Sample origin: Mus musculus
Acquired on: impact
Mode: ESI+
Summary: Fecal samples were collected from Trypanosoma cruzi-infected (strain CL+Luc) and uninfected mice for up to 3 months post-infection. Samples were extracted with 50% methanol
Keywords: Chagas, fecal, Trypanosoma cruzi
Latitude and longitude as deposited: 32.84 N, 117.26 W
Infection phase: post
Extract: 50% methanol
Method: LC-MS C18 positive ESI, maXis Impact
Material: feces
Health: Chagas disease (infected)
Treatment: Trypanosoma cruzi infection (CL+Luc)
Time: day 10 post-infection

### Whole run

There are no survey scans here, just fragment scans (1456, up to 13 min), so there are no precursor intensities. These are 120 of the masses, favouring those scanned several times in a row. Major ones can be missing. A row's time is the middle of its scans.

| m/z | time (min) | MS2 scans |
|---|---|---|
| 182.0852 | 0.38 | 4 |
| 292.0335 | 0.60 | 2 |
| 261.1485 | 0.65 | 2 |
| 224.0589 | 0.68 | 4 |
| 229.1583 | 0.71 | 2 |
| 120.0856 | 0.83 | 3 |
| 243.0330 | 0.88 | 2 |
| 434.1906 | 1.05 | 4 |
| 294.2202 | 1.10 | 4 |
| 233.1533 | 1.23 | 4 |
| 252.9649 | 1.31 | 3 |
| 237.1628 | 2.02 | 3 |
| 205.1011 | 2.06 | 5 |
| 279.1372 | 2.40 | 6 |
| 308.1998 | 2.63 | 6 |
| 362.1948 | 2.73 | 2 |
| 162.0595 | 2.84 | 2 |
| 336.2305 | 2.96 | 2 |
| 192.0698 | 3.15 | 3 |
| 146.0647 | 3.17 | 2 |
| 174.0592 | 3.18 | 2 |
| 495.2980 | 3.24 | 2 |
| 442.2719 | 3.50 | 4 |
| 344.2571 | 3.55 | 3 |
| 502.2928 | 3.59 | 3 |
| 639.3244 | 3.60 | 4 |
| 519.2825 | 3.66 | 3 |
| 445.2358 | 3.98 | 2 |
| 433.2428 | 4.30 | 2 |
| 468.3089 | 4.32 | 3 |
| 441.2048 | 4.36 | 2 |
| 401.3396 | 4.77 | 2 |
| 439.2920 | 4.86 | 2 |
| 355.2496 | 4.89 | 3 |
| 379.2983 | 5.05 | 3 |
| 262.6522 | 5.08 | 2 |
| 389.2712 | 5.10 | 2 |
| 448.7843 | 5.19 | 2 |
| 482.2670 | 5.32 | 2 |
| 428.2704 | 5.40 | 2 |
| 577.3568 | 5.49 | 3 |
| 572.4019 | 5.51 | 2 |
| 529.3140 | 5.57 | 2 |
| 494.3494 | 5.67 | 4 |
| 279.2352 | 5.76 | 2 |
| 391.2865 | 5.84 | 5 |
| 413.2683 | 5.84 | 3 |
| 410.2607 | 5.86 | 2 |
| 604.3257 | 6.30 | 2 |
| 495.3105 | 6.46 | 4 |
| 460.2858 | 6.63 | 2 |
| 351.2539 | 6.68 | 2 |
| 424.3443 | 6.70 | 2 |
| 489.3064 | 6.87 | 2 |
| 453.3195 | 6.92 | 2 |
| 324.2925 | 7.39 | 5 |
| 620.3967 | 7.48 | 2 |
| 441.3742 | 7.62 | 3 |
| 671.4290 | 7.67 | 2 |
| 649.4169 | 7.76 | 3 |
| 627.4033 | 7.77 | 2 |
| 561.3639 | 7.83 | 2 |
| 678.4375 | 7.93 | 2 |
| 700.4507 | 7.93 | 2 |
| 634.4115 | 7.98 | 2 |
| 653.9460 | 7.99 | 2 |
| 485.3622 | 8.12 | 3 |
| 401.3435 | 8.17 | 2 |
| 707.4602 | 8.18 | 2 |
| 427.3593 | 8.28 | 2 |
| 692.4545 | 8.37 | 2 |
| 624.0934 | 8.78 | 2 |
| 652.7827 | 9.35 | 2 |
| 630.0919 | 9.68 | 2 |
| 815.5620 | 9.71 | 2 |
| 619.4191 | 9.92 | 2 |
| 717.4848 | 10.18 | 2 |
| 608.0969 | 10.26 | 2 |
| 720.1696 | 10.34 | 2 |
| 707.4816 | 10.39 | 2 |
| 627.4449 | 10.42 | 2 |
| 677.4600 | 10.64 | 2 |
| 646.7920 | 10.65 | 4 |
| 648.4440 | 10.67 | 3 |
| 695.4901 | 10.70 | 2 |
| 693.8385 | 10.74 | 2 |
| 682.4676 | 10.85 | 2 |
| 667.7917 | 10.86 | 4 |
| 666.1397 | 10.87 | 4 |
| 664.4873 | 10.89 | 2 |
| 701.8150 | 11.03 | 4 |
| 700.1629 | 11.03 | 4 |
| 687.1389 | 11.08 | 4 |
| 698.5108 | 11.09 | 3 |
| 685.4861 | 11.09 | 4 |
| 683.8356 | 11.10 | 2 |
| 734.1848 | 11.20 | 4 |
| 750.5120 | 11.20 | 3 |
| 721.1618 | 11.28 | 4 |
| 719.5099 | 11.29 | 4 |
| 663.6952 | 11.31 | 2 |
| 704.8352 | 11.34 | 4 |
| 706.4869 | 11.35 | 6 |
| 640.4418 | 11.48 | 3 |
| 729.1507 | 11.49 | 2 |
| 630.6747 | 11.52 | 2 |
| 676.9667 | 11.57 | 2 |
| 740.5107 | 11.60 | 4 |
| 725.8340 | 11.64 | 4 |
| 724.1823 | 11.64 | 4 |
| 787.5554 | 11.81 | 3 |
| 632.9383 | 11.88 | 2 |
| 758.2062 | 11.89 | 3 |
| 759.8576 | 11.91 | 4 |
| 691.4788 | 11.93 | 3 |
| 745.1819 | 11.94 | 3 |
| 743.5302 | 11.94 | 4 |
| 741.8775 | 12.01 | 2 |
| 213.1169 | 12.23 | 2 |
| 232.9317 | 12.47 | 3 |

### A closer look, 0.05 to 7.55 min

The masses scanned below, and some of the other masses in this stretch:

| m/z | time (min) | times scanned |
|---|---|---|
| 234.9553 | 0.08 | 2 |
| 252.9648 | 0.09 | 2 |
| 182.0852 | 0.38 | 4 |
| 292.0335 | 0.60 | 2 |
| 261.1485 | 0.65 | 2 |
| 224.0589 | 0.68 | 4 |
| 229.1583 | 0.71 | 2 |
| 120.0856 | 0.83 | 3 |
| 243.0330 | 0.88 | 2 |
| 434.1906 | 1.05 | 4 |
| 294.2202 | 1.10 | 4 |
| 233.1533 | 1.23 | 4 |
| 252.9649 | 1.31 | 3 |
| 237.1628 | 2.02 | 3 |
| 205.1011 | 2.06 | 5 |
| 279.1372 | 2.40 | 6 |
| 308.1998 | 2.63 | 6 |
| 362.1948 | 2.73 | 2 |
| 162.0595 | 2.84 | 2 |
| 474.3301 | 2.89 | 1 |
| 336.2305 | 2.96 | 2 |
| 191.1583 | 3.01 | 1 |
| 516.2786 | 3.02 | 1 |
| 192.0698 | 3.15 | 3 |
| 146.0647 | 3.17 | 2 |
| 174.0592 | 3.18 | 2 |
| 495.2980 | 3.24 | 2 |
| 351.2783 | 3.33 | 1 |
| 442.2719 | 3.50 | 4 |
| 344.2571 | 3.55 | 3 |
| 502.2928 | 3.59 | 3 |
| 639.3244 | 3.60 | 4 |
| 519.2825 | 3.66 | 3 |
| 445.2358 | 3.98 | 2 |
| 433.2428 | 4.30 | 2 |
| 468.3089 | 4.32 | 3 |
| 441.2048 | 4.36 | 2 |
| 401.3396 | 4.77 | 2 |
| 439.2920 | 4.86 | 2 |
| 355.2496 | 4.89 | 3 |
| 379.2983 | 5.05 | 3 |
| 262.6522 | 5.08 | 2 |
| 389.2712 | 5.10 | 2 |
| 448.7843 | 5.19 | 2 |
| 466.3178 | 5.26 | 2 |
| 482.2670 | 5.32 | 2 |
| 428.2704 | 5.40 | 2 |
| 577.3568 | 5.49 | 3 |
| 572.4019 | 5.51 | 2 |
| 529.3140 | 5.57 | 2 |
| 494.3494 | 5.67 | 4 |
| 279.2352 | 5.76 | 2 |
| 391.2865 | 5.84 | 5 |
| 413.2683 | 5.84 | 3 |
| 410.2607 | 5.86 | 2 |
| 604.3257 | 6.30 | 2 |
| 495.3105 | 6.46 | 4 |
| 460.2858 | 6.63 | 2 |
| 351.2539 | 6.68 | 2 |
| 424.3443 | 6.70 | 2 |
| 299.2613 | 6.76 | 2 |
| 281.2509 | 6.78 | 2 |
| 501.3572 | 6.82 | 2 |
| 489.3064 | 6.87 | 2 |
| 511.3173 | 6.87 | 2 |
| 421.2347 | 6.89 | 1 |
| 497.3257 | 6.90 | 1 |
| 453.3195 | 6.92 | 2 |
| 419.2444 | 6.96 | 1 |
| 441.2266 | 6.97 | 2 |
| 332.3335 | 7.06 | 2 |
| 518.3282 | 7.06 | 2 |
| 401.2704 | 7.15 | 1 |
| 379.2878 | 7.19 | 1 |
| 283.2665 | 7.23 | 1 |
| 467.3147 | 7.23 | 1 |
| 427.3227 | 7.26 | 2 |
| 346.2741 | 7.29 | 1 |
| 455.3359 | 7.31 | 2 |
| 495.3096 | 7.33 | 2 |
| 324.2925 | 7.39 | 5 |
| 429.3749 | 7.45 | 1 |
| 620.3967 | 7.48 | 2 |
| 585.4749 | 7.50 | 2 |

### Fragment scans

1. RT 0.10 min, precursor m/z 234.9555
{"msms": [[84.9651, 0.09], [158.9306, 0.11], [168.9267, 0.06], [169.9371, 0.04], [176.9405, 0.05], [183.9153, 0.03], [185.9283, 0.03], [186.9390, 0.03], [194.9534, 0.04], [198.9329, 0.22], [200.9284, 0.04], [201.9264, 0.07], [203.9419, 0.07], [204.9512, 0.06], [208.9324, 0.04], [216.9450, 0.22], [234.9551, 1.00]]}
Reads as inorganic or metal-containing ion. Confidence 0.80.

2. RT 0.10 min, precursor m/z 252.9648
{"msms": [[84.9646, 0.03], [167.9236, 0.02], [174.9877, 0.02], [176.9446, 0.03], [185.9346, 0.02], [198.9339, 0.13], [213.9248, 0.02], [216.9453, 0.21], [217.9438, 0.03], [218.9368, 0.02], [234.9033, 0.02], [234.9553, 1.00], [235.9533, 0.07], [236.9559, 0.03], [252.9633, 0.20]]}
Reads as inorganic or metal-containing ion. Confidence 0.80.

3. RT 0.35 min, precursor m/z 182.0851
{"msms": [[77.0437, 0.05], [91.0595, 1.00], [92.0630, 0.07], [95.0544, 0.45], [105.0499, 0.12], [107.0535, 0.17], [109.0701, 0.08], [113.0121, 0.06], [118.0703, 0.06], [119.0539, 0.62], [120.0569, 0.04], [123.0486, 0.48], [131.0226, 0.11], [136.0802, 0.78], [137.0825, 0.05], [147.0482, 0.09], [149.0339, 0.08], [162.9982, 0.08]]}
Precursor loses CH2O2 to 136.0802, C2H5NO2 to 107.0535. Formula candidates: C6H16NO3S+, score 0.85. The first would be C6H15NO3S as [M+H]+. Under C6H16NO3S+: assigned product ions: 136.0802 C5H14NOS+, 123.0486 C4H11O2S+, 119.0539 C5H11OS+, 91.0595 C4H11S+.

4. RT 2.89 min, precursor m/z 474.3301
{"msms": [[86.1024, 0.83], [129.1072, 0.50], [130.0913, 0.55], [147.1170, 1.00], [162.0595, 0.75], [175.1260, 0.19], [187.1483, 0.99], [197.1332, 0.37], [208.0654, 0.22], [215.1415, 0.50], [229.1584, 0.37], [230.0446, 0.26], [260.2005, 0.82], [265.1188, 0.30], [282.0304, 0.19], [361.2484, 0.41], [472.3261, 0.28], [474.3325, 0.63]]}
Fragments: 215.1415 C10H19N2O3+, 187.1483 C14H19+, 147.1170 C11H15+. Ion formula probably C22H44N5O6+.

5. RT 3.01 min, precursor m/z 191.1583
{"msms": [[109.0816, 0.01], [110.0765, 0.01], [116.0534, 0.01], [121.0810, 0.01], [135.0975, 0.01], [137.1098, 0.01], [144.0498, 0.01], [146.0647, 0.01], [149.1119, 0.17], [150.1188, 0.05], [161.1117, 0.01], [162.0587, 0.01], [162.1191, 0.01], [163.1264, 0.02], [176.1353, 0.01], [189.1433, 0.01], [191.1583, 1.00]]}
Precursor loses C2H4 to 163.1264, C3H6 to 149.1119. Formula candidates: C9H23N2S+, score 0.28.

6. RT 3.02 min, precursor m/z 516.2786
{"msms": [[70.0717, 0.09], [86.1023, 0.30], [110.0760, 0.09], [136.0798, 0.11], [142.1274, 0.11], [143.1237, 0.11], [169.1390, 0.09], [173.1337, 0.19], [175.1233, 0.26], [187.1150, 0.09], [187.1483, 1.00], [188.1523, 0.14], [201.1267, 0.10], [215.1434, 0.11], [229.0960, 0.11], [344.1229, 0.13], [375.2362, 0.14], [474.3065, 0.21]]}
Low-mass fragments fit 173.1337 C13H17+.

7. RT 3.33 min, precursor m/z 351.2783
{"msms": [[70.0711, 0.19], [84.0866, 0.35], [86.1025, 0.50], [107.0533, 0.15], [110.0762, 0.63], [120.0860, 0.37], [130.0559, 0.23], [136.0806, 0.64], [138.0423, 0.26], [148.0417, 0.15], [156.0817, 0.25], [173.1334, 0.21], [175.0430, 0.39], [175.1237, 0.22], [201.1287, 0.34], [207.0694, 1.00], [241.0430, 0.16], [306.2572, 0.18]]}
Precursor loses CH3NO to 306.2572. Low-mass fragments fit 156.0817 C11H10N+.

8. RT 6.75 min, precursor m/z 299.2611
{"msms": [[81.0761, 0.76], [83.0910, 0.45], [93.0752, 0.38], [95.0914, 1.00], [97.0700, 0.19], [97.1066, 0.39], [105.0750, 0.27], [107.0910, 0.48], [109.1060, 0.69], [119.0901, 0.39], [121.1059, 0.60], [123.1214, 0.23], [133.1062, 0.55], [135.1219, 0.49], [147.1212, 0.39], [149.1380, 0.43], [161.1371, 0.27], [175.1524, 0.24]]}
Ion formula probably C18H35O3+. This scan alone may not settle the call. Much of the strong signal is not assigned to this ion.

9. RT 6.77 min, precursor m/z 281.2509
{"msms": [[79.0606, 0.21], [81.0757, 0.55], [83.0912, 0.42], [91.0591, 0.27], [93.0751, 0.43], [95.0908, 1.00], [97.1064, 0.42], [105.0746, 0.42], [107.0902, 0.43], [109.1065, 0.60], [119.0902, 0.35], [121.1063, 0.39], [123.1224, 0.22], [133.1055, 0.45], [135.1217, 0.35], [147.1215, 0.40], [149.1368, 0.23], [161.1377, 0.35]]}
Ion formula C18H33O2+; adduct and structure open. Much of the strong signal is not assigned to this ion.

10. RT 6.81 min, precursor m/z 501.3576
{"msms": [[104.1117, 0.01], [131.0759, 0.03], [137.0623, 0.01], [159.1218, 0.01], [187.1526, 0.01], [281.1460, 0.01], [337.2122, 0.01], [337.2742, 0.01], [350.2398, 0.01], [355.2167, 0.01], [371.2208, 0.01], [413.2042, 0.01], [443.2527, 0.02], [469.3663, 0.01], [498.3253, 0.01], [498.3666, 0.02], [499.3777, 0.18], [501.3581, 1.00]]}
Ion formula probably C29H50NaO5+. Another ion of the same compound would help confirm this.

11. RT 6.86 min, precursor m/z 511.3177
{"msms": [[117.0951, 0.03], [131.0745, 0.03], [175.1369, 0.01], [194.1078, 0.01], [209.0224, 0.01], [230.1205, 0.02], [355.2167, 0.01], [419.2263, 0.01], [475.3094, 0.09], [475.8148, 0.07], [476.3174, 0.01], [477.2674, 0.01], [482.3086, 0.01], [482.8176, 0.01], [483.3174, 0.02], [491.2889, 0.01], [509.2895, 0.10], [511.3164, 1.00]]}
Ion formula C26H49NaO6P+; adduct and structure open. Another ion of the same compound would help confirm this.

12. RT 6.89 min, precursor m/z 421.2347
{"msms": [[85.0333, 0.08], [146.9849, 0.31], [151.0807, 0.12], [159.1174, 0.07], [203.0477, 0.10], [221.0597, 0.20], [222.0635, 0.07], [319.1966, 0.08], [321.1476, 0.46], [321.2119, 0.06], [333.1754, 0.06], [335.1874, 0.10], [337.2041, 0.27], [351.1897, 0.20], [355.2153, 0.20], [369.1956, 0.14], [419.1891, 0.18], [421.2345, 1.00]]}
Fragment formulas: 351.1897 C14H33NaO6P+, 321.1476 C12H27NaO6P+, 146.9849 C4H4O4P+. [M+Na]+ of C18H39O7P; best candidate, uncertain: Tri(butoxyethyl)phosphate, CCCCOCCOP(=O)(OCCOCCCC)OCCOCCCC.

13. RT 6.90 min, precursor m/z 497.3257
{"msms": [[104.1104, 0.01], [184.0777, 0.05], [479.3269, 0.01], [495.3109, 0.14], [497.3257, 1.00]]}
Ion formula probably C29H46NaO5+. This scan alone may not settle the call.

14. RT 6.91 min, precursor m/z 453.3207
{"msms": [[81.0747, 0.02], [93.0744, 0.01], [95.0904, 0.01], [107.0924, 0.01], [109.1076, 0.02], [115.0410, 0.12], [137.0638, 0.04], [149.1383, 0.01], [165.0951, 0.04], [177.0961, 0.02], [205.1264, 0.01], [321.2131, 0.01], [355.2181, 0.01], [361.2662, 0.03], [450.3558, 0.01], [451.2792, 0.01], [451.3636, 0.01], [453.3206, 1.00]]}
Ion formula C24H46NaO6+; adduct and structure open. This scan alone may not settle the call.

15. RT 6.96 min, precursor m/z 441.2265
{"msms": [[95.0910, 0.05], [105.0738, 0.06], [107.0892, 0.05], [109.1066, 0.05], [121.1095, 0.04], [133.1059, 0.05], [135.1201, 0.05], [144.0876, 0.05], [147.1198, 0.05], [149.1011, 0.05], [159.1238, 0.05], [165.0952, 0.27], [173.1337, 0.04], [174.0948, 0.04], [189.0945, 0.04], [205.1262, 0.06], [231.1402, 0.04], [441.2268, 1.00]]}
Ion formula C24H34NaO6+; adduct and structure open. This scan alone may not settle the call.

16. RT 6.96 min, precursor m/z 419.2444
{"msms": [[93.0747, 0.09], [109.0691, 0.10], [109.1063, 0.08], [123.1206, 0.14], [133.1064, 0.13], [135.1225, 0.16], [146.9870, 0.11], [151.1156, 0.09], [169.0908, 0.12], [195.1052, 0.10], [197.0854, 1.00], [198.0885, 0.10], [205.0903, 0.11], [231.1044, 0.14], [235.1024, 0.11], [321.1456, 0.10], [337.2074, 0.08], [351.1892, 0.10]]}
Ion formula probably C24H35O6+. This scan alone may not settle the call. Much of the strong signal is not assigned to this ion.

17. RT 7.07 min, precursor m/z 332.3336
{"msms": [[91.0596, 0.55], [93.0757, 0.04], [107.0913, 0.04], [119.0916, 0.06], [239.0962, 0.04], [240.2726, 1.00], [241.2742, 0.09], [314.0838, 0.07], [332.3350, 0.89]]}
Ion formula C23H42N+; adduct and structure open. This scan alone may not settle the call. Much of the strong signal is not assigned to this ion.

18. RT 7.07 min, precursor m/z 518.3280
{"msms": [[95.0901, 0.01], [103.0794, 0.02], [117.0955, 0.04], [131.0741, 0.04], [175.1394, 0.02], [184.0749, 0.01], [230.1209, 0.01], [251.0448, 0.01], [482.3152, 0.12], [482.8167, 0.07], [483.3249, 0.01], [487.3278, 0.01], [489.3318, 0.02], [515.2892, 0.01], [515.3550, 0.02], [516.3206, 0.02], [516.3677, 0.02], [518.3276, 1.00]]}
Ion formula probably C26H49NO7P+. This scan alone may not settle the call.

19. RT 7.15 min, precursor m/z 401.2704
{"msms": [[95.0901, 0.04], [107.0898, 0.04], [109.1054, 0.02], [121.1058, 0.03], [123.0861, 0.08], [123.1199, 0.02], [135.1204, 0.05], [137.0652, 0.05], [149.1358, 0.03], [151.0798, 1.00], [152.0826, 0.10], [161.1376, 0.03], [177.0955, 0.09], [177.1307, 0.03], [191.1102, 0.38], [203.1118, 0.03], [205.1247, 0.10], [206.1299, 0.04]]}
Ion formula probably C25H37O4+. This scan alone may not settle the call. Much of the strong signal is not assigned to this ion.

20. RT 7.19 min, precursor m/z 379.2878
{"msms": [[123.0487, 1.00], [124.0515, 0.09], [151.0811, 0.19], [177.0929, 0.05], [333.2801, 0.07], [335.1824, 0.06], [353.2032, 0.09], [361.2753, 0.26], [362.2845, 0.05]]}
Precursor loses H2O to 361.2753. Fragment formulas: 361.2753 C23H37O3+, 333.2801 C22H37O2+. Ion C23H39O4+, likely [M+H]+ of C23H38O4; structure open. Much of the strong signal is not assigned to this ion.

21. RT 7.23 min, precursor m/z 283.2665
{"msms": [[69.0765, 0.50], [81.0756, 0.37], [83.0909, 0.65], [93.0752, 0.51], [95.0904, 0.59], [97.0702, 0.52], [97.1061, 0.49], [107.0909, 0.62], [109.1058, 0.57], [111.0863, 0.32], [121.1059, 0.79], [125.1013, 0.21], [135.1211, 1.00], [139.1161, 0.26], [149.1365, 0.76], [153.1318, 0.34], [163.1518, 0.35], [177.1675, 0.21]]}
Ion formula probably C18H35O2+. This scan alone may not settle the call. Much of the strong signal is not assigned to this ion.

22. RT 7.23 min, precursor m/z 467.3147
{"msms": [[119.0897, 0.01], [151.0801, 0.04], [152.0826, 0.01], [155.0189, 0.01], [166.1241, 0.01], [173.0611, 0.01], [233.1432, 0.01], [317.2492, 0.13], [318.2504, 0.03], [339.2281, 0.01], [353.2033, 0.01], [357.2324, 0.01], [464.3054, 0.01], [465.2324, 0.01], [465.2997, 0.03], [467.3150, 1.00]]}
Ion formula probably C28H44NaO4+. This scan alone may not settle the call. Confidence 0.76.

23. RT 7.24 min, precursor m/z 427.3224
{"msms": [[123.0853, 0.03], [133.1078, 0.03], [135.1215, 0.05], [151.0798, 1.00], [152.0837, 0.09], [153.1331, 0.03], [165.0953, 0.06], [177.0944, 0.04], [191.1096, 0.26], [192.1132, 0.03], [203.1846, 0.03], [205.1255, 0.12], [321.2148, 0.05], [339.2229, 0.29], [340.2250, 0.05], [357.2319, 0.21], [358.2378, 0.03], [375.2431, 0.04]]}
Fragment formulas: 205.1255 C13H17O2+, 191.1096 C12H15O2+. Ion C28H43O3+, likely [M+H]+ of C28H42O3; structure open. Much of the strong signal is not assigned to this ion.

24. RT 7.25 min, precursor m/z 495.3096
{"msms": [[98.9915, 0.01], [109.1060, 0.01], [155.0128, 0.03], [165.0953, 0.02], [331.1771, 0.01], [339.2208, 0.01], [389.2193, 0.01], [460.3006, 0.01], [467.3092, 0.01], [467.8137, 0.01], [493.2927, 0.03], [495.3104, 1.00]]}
Ion formula C24H48O8P+; adduct and structure open. This scan alone may not settle the call.

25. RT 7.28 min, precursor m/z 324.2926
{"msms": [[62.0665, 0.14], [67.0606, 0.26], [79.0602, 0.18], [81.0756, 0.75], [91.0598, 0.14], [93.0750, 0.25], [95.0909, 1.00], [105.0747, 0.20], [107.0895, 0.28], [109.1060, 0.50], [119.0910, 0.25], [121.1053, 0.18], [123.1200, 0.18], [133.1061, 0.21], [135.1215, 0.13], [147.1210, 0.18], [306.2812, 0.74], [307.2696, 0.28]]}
Precursor loses H2O to 306.2812. Ion formula probably C20H38NO2+. This scan alone may not settle the call. Much of the strong signal is not assigned to this ion.

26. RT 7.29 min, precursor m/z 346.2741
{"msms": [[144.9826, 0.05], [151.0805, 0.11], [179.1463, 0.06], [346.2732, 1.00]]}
Ion formula probably C22H36NO2+. This scan alone may not settle the call.

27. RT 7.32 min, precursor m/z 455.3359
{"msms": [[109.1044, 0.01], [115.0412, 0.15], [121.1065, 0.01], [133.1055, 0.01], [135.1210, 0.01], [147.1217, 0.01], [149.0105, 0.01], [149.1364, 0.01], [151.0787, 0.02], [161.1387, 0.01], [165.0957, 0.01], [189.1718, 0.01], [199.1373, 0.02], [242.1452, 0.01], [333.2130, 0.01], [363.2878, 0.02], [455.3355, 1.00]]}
Ion formula C24H48NaO6+; adduct and structure open. This scan alone may not settle the call.

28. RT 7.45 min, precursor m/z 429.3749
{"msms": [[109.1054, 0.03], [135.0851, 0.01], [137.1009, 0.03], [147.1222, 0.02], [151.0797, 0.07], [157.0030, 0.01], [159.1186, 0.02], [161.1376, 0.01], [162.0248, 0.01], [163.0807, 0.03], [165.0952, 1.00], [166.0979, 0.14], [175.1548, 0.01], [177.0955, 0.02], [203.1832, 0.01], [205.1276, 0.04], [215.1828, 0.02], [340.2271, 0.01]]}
Ion formula probably C29H49O2+. This scan alone may not settle the call. Much of the strong signal is not assigned to this ion.

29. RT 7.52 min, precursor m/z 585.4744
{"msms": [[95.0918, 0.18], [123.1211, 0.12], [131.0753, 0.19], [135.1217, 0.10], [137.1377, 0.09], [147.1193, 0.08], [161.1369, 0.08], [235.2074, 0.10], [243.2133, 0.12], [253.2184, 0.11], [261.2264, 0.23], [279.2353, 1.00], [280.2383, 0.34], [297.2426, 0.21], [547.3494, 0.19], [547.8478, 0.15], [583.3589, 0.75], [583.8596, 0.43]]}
Ion formula probably C34H65O7+. This scan alone may not settle the call. Much of the strong signal is not assigned to this ion.

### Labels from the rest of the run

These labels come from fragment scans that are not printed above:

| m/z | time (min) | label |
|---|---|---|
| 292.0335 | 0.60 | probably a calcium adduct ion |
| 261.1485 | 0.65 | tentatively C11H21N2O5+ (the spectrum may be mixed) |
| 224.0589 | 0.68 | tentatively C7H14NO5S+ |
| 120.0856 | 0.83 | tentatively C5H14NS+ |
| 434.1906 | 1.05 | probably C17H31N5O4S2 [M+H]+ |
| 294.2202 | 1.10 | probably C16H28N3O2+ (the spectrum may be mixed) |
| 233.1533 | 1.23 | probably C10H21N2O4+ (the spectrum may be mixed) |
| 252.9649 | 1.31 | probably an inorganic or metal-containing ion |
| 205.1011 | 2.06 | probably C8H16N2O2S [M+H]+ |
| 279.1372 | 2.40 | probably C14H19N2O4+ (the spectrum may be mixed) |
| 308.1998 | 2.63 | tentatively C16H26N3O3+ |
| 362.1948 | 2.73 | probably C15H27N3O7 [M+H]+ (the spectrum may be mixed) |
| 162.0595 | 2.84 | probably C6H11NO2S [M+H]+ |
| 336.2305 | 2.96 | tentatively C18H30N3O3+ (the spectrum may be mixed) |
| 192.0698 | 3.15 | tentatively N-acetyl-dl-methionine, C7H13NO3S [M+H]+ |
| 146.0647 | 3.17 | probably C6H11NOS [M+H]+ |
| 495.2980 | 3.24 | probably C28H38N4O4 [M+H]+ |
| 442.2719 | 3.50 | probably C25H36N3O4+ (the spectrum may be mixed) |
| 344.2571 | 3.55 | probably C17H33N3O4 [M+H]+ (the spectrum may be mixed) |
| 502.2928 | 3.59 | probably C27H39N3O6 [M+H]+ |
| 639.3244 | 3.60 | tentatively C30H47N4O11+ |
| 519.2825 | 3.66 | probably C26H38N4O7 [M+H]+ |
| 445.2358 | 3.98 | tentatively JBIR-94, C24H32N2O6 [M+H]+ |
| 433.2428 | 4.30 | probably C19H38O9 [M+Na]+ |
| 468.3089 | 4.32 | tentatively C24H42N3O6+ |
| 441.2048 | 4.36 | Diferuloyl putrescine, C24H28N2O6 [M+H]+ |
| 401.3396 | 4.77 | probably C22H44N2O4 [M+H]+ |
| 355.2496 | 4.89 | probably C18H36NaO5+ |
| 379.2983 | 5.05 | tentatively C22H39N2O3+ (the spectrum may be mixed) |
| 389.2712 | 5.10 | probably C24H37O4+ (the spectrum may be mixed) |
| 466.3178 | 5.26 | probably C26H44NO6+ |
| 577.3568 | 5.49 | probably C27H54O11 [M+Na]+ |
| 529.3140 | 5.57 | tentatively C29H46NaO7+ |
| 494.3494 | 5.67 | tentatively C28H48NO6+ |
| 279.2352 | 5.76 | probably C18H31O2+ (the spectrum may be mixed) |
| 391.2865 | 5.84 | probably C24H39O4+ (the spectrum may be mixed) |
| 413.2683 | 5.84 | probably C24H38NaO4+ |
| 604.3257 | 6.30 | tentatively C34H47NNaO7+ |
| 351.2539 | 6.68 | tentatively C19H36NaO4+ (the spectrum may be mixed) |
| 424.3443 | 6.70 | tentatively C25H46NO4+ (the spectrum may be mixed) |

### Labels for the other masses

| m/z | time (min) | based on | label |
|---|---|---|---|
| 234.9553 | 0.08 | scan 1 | probably an inorganic or metal-containing ion |
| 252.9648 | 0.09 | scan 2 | probably an inorganic or metal-containing ion |
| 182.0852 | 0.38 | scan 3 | unlabelled |
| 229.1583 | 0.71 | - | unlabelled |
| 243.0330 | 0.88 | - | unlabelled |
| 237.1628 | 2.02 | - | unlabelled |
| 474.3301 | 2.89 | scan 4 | tentatively C22H44N5O6+ |
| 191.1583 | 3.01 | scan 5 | unlabelled |
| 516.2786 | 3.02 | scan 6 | unlabelled |
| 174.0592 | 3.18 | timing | probably [M+H-H2O]+ of the molecule that gives 192.0698 (tentatively N-acetyl-dl-methionine) |
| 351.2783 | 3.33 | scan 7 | unlabelled |
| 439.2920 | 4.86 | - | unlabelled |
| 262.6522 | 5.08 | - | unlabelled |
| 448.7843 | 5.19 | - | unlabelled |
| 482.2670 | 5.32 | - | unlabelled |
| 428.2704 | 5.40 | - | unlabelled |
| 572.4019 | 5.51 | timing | probably [M+NH4]+ of the molecule that gives 577.3568 (C27H54O11) |
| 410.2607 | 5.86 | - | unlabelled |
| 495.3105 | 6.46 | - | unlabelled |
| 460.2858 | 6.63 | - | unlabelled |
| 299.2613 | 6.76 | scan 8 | tentatively C18H35O3+ (the spectrum may be mixed) |
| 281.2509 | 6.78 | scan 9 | probably C18H33O2+ (the spectrum may be mixed) |
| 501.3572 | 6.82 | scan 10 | tentatively C29H50NaO5+ |
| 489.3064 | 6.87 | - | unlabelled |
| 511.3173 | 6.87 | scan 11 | probably C26H49NaO6P+ |
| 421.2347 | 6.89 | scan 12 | tentatively Tri(butoxyethyl)phosphate, C18H39O7P [M+Na]+, usually a lab contaminant |
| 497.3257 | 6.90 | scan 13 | tentatively C29H46NaO5+ |
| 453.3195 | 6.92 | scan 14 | probably C24H46NaO6+ |
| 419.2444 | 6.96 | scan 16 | tentatively C24H35O6+ (the spectrum may be mixed) |
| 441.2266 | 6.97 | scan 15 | probably C24H34NaO6+ |
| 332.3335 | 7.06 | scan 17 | probably C23H42N+ (the spectrum may be mixed) |
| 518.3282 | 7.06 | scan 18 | tentatively C26H49NO7P+, in a PEG-type series, so probably a contaminant |
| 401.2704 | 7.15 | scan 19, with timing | tentatively C25H37O4+ (the spectrum may be mixed), though it may just be [M+Na]+ of the molecule that gives 379.2878 (C23H38O4) |
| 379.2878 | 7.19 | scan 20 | probably C23H38O4 [M+H]+ (the spectrum may be mixed) |
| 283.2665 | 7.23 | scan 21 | tentatively C18H35O2+ (the spectrum may be mixed) |
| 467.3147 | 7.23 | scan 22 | tentatively C28H44NaO4+ |
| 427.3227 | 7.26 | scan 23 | probably C28H42O3 [M+H]+ (the spectrum may be mixed) |
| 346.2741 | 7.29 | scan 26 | tentatively C22H36NO2+ |
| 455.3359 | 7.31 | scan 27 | probably C24H48NaO6+ |
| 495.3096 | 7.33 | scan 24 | probably C24H48O8P+ |
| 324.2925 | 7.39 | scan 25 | tentatively C20H38NO2+ (the spectrum may be mixed) |
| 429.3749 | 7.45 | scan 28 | tentatively C29H49O2+ (the spectrum may be mixed) |
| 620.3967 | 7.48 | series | likely an ethoxylated polymer, one of a series with steps of C2H4O |
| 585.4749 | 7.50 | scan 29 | tentatively C34H65O7+ (the spectrum may be mixed) |

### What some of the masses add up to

- At 3.15 min, 2 masses probably come from one molecule, tentatively N-acetyl-dl-methionine (C7H13NO3S): 192.0698 [M+H]+ and 174.0592 [M+H-H2O]+.
- At 5.49 min, 2 masses probably come from one molecule, C27H54O11: 577.3568 [M+Na]+ and 572.4019 [M+NH4]+.